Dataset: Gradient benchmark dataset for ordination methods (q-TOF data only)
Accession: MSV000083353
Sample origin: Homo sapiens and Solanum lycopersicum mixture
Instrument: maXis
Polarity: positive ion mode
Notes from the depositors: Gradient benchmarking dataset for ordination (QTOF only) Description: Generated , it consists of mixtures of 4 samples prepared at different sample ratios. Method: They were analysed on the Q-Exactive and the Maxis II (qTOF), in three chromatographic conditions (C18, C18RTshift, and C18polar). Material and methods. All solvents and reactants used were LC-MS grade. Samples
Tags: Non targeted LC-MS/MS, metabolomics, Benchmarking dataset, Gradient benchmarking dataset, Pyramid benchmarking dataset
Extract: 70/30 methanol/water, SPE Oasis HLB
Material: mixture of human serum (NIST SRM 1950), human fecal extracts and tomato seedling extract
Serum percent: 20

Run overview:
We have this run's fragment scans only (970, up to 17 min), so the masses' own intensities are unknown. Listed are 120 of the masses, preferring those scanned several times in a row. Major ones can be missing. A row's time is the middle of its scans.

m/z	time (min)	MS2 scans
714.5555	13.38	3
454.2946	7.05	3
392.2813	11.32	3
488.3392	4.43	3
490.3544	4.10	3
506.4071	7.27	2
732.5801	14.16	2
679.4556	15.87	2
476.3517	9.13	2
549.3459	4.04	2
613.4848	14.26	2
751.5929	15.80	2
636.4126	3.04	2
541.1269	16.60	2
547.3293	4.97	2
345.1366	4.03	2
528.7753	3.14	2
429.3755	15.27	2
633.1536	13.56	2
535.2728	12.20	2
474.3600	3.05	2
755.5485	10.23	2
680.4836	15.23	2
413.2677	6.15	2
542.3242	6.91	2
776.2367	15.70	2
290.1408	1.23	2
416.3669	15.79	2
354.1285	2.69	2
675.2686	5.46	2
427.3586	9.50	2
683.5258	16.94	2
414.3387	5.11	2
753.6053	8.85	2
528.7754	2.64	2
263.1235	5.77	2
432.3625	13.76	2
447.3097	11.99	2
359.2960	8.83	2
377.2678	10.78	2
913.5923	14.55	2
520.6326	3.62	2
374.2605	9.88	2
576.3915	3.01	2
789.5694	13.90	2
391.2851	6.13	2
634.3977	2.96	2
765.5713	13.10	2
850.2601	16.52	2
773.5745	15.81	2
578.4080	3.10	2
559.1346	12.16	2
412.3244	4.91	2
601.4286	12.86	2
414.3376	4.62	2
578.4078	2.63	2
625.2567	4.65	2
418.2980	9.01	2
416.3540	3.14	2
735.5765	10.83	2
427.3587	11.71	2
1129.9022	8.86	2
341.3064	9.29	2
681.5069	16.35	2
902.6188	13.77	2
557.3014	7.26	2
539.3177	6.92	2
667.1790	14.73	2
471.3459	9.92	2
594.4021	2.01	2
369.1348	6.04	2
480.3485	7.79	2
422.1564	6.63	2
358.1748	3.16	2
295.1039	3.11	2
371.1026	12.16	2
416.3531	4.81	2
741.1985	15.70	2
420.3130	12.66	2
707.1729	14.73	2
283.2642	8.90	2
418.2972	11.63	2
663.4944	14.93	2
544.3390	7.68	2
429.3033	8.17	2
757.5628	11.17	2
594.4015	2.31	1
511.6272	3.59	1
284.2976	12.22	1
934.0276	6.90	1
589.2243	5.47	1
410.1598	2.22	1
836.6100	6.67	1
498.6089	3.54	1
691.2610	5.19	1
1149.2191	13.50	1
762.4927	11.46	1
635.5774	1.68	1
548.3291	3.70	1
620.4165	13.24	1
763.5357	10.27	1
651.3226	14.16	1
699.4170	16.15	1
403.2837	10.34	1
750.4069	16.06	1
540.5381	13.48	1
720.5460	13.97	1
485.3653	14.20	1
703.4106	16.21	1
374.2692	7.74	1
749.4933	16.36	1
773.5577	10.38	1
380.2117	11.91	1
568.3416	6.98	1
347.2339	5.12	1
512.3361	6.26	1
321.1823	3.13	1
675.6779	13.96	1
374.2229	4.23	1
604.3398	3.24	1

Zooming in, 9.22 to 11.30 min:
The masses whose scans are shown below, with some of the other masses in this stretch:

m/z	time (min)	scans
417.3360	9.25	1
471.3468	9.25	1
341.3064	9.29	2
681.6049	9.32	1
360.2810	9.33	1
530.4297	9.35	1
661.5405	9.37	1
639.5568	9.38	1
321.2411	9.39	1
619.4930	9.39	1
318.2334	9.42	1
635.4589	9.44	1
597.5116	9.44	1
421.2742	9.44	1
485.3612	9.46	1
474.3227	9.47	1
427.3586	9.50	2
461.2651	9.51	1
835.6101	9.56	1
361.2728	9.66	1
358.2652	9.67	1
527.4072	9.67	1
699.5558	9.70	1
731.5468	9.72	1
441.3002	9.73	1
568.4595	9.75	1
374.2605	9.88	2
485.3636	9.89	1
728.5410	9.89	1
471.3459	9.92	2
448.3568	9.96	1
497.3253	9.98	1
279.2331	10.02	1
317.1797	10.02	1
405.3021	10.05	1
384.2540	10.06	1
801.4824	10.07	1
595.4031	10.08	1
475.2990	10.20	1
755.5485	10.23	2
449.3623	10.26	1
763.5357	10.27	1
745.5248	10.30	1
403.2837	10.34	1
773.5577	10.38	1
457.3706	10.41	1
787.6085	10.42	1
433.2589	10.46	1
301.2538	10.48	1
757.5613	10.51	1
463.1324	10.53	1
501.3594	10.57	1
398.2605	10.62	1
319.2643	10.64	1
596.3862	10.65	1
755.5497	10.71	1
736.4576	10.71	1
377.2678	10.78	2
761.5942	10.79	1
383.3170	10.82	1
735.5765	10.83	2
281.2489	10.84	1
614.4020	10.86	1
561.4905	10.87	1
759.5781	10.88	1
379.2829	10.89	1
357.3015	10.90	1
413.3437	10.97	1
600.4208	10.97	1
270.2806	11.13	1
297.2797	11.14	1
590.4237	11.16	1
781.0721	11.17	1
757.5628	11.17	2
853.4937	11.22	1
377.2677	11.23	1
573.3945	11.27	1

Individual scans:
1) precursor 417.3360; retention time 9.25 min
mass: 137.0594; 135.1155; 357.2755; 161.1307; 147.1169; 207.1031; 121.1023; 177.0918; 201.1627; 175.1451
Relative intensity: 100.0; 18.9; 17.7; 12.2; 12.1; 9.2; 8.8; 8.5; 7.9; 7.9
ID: Ion formula probably C27H45O3+. A better scan would help confirm this. Estimated probability 0.84.
Fragment ions: 121.1023 C9H13+; 137.0594 C8H9O2+; 147.1169 C11H15+; 177.0918 C11H13O2+

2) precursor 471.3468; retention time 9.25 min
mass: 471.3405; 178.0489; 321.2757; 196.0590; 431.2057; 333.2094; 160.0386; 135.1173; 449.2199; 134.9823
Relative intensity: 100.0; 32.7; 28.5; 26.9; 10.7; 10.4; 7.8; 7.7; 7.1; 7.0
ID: By mass alone: 135.1173 C10H15+.

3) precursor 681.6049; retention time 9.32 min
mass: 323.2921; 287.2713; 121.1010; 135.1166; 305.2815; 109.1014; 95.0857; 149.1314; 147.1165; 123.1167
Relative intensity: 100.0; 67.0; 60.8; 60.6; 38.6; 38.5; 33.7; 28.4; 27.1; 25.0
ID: The ion is C42H81O6+. Estimated probability 0.98.
Fragment ions: 95.0857 C7H11+; 109.1014 C8H13+; 121.1010 C9H13+; 123.1167 C9H15+; 135.1166 C10H15+; 147.1165 C11H15+

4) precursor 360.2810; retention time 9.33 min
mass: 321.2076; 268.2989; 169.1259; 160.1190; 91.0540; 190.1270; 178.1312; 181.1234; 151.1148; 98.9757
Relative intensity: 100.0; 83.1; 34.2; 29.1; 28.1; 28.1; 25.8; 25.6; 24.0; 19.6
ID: By mass alone: 91.0540 C7H7+.

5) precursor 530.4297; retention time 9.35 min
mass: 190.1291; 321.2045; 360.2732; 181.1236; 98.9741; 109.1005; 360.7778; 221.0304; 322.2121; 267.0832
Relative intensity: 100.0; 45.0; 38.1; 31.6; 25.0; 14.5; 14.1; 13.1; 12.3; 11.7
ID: By mass alone: 109.1005 C8H13+.

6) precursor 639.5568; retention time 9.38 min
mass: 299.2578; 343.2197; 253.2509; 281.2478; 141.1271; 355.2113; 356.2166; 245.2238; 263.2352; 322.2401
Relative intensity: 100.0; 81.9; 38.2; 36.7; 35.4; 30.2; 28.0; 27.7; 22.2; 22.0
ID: No confident match or formula.

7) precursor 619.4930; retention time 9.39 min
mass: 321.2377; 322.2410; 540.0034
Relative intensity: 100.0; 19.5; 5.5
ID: Ion formula probably C36H68NaO6+. A better scan would help confirm this.

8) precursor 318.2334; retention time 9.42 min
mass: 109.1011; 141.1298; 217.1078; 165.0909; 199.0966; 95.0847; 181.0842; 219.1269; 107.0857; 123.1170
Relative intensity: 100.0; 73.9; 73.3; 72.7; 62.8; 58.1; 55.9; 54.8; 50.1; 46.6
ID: By mass alone: 109.1011 C8H13+, 107.0857 C8H11+, 95.0847 C7H11+.

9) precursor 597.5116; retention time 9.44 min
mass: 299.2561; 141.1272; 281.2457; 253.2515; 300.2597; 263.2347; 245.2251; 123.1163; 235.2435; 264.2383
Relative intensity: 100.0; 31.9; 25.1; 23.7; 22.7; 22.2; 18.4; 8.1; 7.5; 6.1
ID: The ion is C36H69O6+. A better scan would help confirm this.

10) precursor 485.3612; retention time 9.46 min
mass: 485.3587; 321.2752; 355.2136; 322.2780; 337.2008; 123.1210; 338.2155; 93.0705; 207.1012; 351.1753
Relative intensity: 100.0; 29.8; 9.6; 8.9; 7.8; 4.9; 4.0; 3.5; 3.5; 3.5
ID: Ion formula probably C29H50NaO4+. This ion alone may not settle the call.

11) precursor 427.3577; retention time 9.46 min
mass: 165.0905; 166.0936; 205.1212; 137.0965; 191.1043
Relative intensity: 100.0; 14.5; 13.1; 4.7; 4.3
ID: C29H47O2+; most likely C29H46O2 as [M+H]+. No structure assigned. Estimated probability 0.70. Class: Prenol lipids. A better scan would help confirm this.
Fragment ions: 137.0965 C9H13O+; 165.0905 C10H13O2+

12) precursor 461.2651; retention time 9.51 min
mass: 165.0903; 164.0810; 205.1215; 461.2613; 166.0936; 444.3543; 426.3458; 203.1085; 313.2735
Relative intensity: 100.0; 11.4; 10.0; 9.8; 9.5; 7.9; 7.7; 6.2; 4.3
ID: Ion formula probably C21H43NaO7P+. A better scan would help confirm this. Estimated probability 0.62.
Fragment ions: 165.0903 C10H13O2+; 205.1215 C13H17O2+; 313.2735 C19H37O3+ (loss of C2H6NaO4P); 461.2613 C21H43NaO7P+ precursor
Structure candidates for C21H43O7P [M+Na]+, most likely first: CCCCCCCCCCCCCCCC(=O)OCC(O)COP(=O)(O)OCC (0.36); not listed (0.64)

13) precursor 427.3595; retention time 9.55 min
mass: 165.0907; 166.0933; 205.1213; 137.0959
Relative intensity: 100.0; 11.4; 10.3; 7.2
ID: C29H47O2+; most likely C29H46O2 as [M+H]+. No structure assigned. Estimated probability 0.75. Class: Prenol lipids.
Fragment ions: 137.0959 C9H13O+; 165.0907 C10H13O2+

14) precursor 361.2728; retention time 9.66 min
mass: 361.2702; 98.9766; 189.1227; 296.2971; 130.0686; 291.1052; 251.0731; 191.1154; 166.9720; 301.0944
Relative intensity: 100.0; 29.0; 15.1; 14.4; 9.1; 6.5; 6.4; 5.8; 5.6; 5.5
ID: The ion is C21H38NaO3+. This ion alone may not settle the call.

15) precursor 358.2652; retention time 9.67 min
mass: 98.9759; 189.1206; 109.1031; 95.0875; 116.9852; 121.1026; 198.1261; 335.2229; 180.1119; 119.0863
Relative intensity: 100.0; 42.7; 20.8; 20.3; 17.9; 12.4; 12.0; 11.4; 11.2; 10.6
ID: By mass alone: 119.0863 C9H11+.

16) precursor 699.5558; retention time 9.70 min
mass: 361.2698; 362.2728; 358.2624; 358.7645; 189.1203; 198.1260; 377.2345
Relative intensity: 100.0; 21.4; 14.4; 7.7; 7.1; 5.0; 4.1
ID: Ion formula probably C42H76NaO6+. Estimated probability 0.58.
Fragment ions: 361.2698 C21H38NaO3+; 377.2345 C22H33O5+

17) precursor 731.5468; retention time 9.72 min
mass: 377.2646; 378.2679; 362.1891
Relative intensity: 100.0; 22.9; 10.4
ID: The ion is C42H76NaO8+. A better scan would help confirm this. Estimated probability 0.92.
Fragment ions: 377.2646 C21H38NaO4+

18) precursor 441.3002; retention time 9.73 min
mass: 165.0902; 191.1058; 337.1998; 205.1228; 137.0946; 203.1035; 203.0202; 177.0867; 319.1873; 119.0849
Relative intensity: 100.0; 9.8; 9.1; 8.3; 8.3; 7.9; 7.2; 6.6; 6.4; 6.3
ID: By mass alone: 119.0849 C9H11+.

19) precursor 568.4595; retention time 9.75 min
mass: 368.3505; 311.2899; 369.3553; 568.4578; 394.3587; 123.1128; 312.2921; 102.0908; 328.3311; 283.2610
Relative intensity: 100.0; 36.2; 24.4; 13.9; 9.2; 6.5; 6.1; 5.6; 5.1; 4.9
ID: C33H62NO6+; most likely C33H61NO6 as [M+H]+. No structure assigned. A better scan would help confirm this. Estimated probability 0.82.
Fragment ions: 102.0908 C5H12NO+; 368.3505 C23H46NO2+; 568.4578 C33H62NO6+ precursor
Structure candidates for C33H61NO6 [M+H]+, most likely first: CCCCCCCCCCCCCCCCCC(=O)OCCN1C(C)(C)CC(OC(=O)CCC(=O)O)CC1(C)C (in silico) (0.18); not listed (0.82)

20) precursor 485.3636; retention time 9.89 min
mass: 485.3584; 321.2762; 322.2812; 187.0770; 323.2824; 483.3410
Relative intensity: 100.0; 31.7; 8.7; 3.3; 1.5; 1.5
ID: Ion formula probably C29H50NaO4+. This ion alone may not settle the call. Estimated probability 0.73.
Fragment ions: 321.2762 C19H38NaO2+ (loss of C10H12O2); 485.3584 C29H50NaO4+ precursor

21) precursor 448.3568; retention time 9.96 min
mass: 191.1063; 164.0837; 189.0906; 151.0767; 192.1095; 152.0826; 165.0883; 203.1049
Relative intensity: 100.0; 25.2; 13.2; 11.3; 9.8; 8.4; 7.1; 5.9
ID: Candidate ion formulas, none certain: C24H51NO4P+, score 0.20.

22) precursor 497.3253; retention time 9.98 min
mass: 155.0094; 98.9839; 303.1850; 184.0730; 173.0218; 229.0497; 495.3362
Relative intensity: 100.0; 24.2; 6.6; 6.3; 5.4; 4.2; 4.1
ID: Ion formula probably C24H50O8P+. A better scan would help confirm this.

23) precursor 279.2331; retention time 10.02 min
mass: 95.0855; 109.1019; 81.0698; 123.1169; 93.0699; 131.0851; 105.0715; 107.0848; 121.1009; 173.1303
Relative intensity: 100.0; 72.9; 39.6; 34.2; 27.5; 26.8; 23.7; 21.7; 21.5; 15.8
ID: Likely the lipid FA 18:3 (C18H30O2, [M+H]+). Estimated probability 0.79.
Fragment ions: 81.0698 C6H9+ (loss of C12H22O2); 93.0699 C7H9+ (loss of C11H22O2); 95.0855 C7H11+ (loss of C11H20O2); 107.0848 C8H11+ (loss of C10H20O2); 109.1019 C8H13+ (loss of C10H18O2); 121.1009 C9H13+ (loss of C9H18O2); 123.1169 C9H15+ (loss of C9H16O2); 131.0851 C10H11+

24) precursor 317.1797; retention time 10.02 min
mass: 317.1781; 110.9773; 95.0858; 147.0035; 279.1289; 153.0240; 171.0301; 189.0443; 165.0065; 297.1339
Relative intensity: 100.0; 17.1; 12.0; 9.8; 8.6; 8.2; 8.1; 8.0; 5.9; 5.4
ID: By mass alone: 95.0858 C7H11+.

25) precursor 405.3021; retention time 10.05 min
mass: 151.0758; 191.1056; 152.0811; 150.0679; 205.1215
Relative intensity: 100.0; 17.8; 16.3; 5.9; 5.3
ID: [M+H]+ of C25H40O4; a weak lead is 11'-Carboxy-gamma-chromanol, Cc1c(O)cc2c(c1C)OC(C)(CCCC(C)CCCC(C)CCC(=O)O)CC2 or something close to it. A better scan would help confirm this. Estimated probability 0.61.
Fragment ions: 151.0758 C9H11O2+; 205.1215 C13H17O2+

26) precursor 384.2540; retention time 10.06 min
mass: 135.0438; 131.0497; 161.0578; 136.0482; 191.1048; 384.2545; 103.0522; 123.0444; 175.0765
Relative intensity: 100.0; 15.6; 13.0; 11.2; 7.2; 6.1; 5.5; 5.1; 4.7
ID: Ion formula probably C24H34NO3+. Estimated probability 0.89. Class: Benzodioxoles. A better scan would help confirm this.
Fragment ions: 123.0444 C7H7O2+; 131.0497 C9H7O+; 135.0438 C8H7O2+; 175.0765 C11H11O2+; 384.2545 C24H34NO3+ precursor

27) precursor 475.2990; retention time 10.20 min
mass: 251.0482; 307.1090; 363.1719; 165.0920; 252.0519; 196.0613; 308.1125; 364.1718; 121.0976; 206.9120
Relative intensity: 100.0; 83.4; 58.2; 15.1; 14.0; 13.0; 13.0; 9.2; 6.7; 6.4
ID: [M+H]+ of C28H43O4P; best candidate, uncertain: bis(2,4-ditert-butylphenyl) hydrogen phosphate, CC(C)(C)c1ccc(OP(=O)(O)Oc2ccc(C(C)(C)C)cc2C(C)(C)C)c(C(C)(C)C)c1. Estimated probability 0.65. Class: Organic phosphoric acids and derivatives. A better scan would help confirm this.
Fragment ions: 307.1090 C16H20O4P+ (loss of C12H24); 363.1719 C20H28O4P+ (loss of C8H16)
Structure candidates for C28H43O4P [M+H]+, most likely first: bis(2,4-ditert-butylphenyl) hydrogen phosphate, CC(C)(C)c1ccc(OP(=O)(O)Oc2ccc(C(C)(C)C)cc2C(C)(C)C)c(C(C)(C)C)c1 (0.65); not listed (0.35)

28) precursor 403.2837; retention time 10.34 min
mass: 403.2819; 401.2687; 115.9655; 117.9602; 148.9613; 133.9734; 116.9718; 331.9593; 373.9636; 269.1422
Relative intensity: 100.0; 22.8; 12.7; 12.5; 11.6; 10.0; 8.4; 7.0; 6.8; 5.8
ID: The ion is C23H40NaO4+. This ion alone may not settle the call.

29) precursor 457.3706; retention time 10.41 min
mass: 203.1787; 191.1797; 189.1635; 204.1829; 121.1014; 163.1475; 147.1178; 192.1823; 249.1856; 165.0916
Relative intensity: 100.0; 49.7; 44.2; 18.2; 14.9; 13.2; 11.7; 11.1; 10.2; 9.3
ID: [M+H]+ of C30H48O3; a weak lead is Oleanolic acid, CC1(C)CCC2(C(=O)O)CCC3(C)C(=CCC4C5(C)CCC(O)C(C)(C)C5CCC43C)C2C1 or something close to it. Estimated probability 0.67. Class: Prenol lipids.
Fragment ions: 121.1014 C9H13+; 147.1178 C11H15+; 163.1475 C12H19+; 165.0916 C10H13O2+; 189.1635 C14H21+; 191.1797 C14H23+; 203.1787 C15H23+; 249.1856 C16H25O2+
Structure candidates for C30H48O3 [M+H]+, most likely first: Oleanolic acid, CC1(C)CCC2(C(=O)O)CCC3(C)C(=CCC4C5(C)CCC(O)C(C)(C)C5CCC43C)C2C1 (0.10); Ursolic acid, CC1CCC2(C(=O)O)CCC3(C)C(=CCC4C5(C)CCC(O)C(C)(C)C5CCC43C)C2C1C (0.10); Katonic acid, CC1(C(=O)O)CCC2(C)CCC3(C)C(=CCC4C5(C)CCC(O)C(C)(C)C5CCC43C)C2C1 (0.07); Ursolic acid (Malol), CC1CC(C(=O)O)C2CCC3(C)C(=CCC4C5(C)CCC(O)C(C)(C)C5CCC43C)C2C1C (0.05); Oleanolic Acid (Caryophyllin), CC1(C)CC(C(=O)O)C2CCC3(C)C(=CCC4C5(C)CCC(O)C(C)(C)C5CCC43C)C2C1 (0.05); not listed (0.63)

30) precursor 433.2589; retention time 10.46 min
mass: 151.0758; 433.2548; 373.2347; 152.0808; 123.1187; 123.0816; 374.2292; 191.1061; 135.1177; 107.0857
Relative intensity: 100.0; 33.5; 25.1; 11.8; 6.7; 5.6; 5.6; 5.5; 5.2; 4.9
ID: Ion formula probably C25H37O6+. A better scan would help confirm this. Estimated probability 0.74.
Fragment ions: 107.0857 C8H11+; 135.1177 C10H15+; 151.0758 C9H11O2+; 191.1061 C12H15O2+; 433.2548 C25H37O6+ precursor

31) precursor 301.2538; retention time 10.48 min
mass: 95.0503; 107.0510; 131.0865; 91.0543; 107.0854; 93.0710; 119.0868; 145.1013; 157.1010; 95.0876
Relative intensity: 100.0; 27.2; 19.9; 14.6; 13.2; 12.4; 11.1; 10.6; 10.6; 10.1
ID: The ion is C21H33O+. This ion alone may not settle the call.

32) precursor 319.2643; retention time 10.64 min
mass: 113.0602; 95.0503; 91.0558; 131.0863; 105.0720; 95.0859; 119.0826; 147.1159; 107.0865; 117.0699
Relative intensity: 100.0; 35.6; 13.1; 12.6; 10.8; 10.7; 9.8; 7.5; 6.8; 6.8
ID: A weak lead: FA 21:4, C21H34O2, [M+H]+. A better scan would help confirm this. Estimated probability 0.50.
Fragment ions: 95.0859 C7H11+; 107.0865 C8H11+; 113.0602 C6H9O2+; 117.0699 C9H9+; 131.0863 C10H11+ (loss of C11H24O2)

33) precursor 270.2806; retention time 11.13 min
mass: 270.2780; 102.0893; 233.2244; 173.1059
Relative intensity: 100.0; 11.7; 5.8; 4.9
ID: Ion formula probably C17H36NO+.

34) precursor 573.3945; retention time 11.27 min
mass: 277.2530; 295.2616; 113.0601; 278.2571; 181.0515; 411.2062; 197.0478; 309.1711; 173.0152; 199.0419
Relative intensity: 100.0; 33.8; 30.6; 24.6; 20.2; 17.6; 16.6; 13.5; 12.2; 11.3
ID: By mass alone: 113.0601 C6H9O2+.

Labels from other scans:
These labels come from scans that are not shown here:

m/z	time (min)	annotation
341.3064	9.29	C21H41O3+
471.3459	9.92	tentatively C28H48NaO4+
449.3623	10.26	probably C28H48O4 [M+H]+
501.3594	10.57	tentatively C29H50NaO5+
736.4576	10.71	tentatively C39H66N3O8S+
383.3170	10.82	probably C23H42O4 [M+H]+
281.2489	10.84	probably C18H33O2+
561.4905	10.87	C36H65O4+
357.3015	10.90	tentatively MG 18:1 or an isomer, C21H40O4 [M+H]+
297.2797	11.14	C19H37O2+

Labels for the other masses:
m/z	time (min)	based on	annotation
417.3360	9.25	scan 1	tentatively C27H45O3+
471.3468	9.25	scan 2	unlabelled
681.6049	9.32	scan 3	C42H81O6+
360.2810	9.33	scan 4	unlabelled
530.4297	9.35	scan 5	unlabelled
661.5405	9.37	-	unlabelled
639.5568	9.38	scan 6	unlabelled
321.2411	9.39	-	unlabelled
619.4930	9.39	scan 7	tentatively C36H68NaO6+
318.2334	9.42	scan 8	unlabelled
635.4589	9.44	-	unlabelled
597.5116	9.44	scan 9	probably C36H69O6+
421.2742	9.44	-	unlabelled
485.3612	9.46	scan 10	tentatively C29H50NaO4+
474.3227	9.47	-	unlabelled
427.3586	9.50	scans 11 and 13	probably C29H46O2 [M+H]+
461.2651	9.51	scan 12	tentatively C21H43NaO7P+
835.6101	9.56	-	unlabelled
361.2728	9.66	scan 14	probably C21H38NaO3+
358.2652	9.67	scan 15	unlabelled
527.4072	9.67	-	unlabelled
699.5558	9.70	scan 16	tentatively C42H76NaO6+
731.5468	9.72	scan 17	probably C42H76NaO8+
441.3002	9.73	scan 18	unlabelled
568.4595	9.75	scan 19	probably C33H61NO6 [M+H]+
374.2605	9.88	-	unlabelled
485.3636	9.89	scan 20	tentatively C29H50NaO4+
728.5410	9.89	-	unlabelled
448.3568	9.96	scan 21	unlabelled
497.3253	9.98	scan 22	tentatively C24H50O8P+
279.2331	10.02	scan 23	likely FA 18:3, C18H30O2 [M+H]+
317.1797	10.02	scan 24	unlabelled
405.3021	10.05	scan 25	tentatively 11'-Carboxy-gamma-chromanol or an isomer, C25H40O4 [M+H]+
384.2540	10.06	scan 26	tentatively C24H34NO3+
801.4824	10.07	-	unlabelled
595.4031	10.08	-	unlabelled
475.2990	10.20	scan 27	tentatively bis(2,4-ditert-butylphenyl) hydrogen phosphate, C28H43O4P [M+H]+, usually a lab contaminant
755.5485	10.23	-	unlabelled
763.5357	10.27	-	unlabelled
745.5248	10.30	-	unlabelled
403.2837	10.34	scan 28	probably C23H40NaO4+
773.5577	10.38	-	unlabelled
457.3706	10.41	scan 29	tentatively Oleanolic acid or an isomer, C30H48O3 [M+H]+
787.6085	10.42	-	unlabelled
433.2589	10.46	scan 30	tentatively C25H37O6+
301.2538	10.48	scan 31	probably C21H33O+
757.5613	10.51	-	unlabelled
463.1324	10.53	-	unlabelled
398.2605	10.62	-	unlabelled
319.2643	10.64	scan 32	tentatively FA 21:4, C21H34O2 [M+H]+
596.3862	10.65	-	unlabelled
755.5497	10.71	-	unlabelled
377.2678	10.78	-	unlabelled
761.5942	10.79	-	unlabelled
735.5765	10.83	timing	probably [2M+Na]+ of the molecule that gives 357.3015 (tentatively MG 18:1 or an isomer)
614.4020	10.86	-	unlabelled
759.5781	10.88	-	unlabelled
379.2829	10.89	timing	probably [M+Na]+ of the molecule that gives 357.3015 (tentatively MG 18:1 or an isomer)
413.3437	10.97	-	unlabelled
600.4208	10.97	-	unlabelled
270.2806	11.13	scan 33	tentatively C17H36NO+
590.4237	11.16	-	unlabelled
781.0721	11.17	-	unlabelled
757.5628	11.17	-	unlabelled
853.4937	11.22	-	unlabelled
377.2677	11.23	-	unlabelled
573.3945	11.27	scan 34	unlabelled

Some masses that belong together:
- At 10.90 min, 3 masses probably come from one molecule, tentatively MG 18:1 or an isomer (C21H40O4): 357.3015 [M+H]+, 379.2829 [M+Na]+ and 735.5765 [2M+Na]+.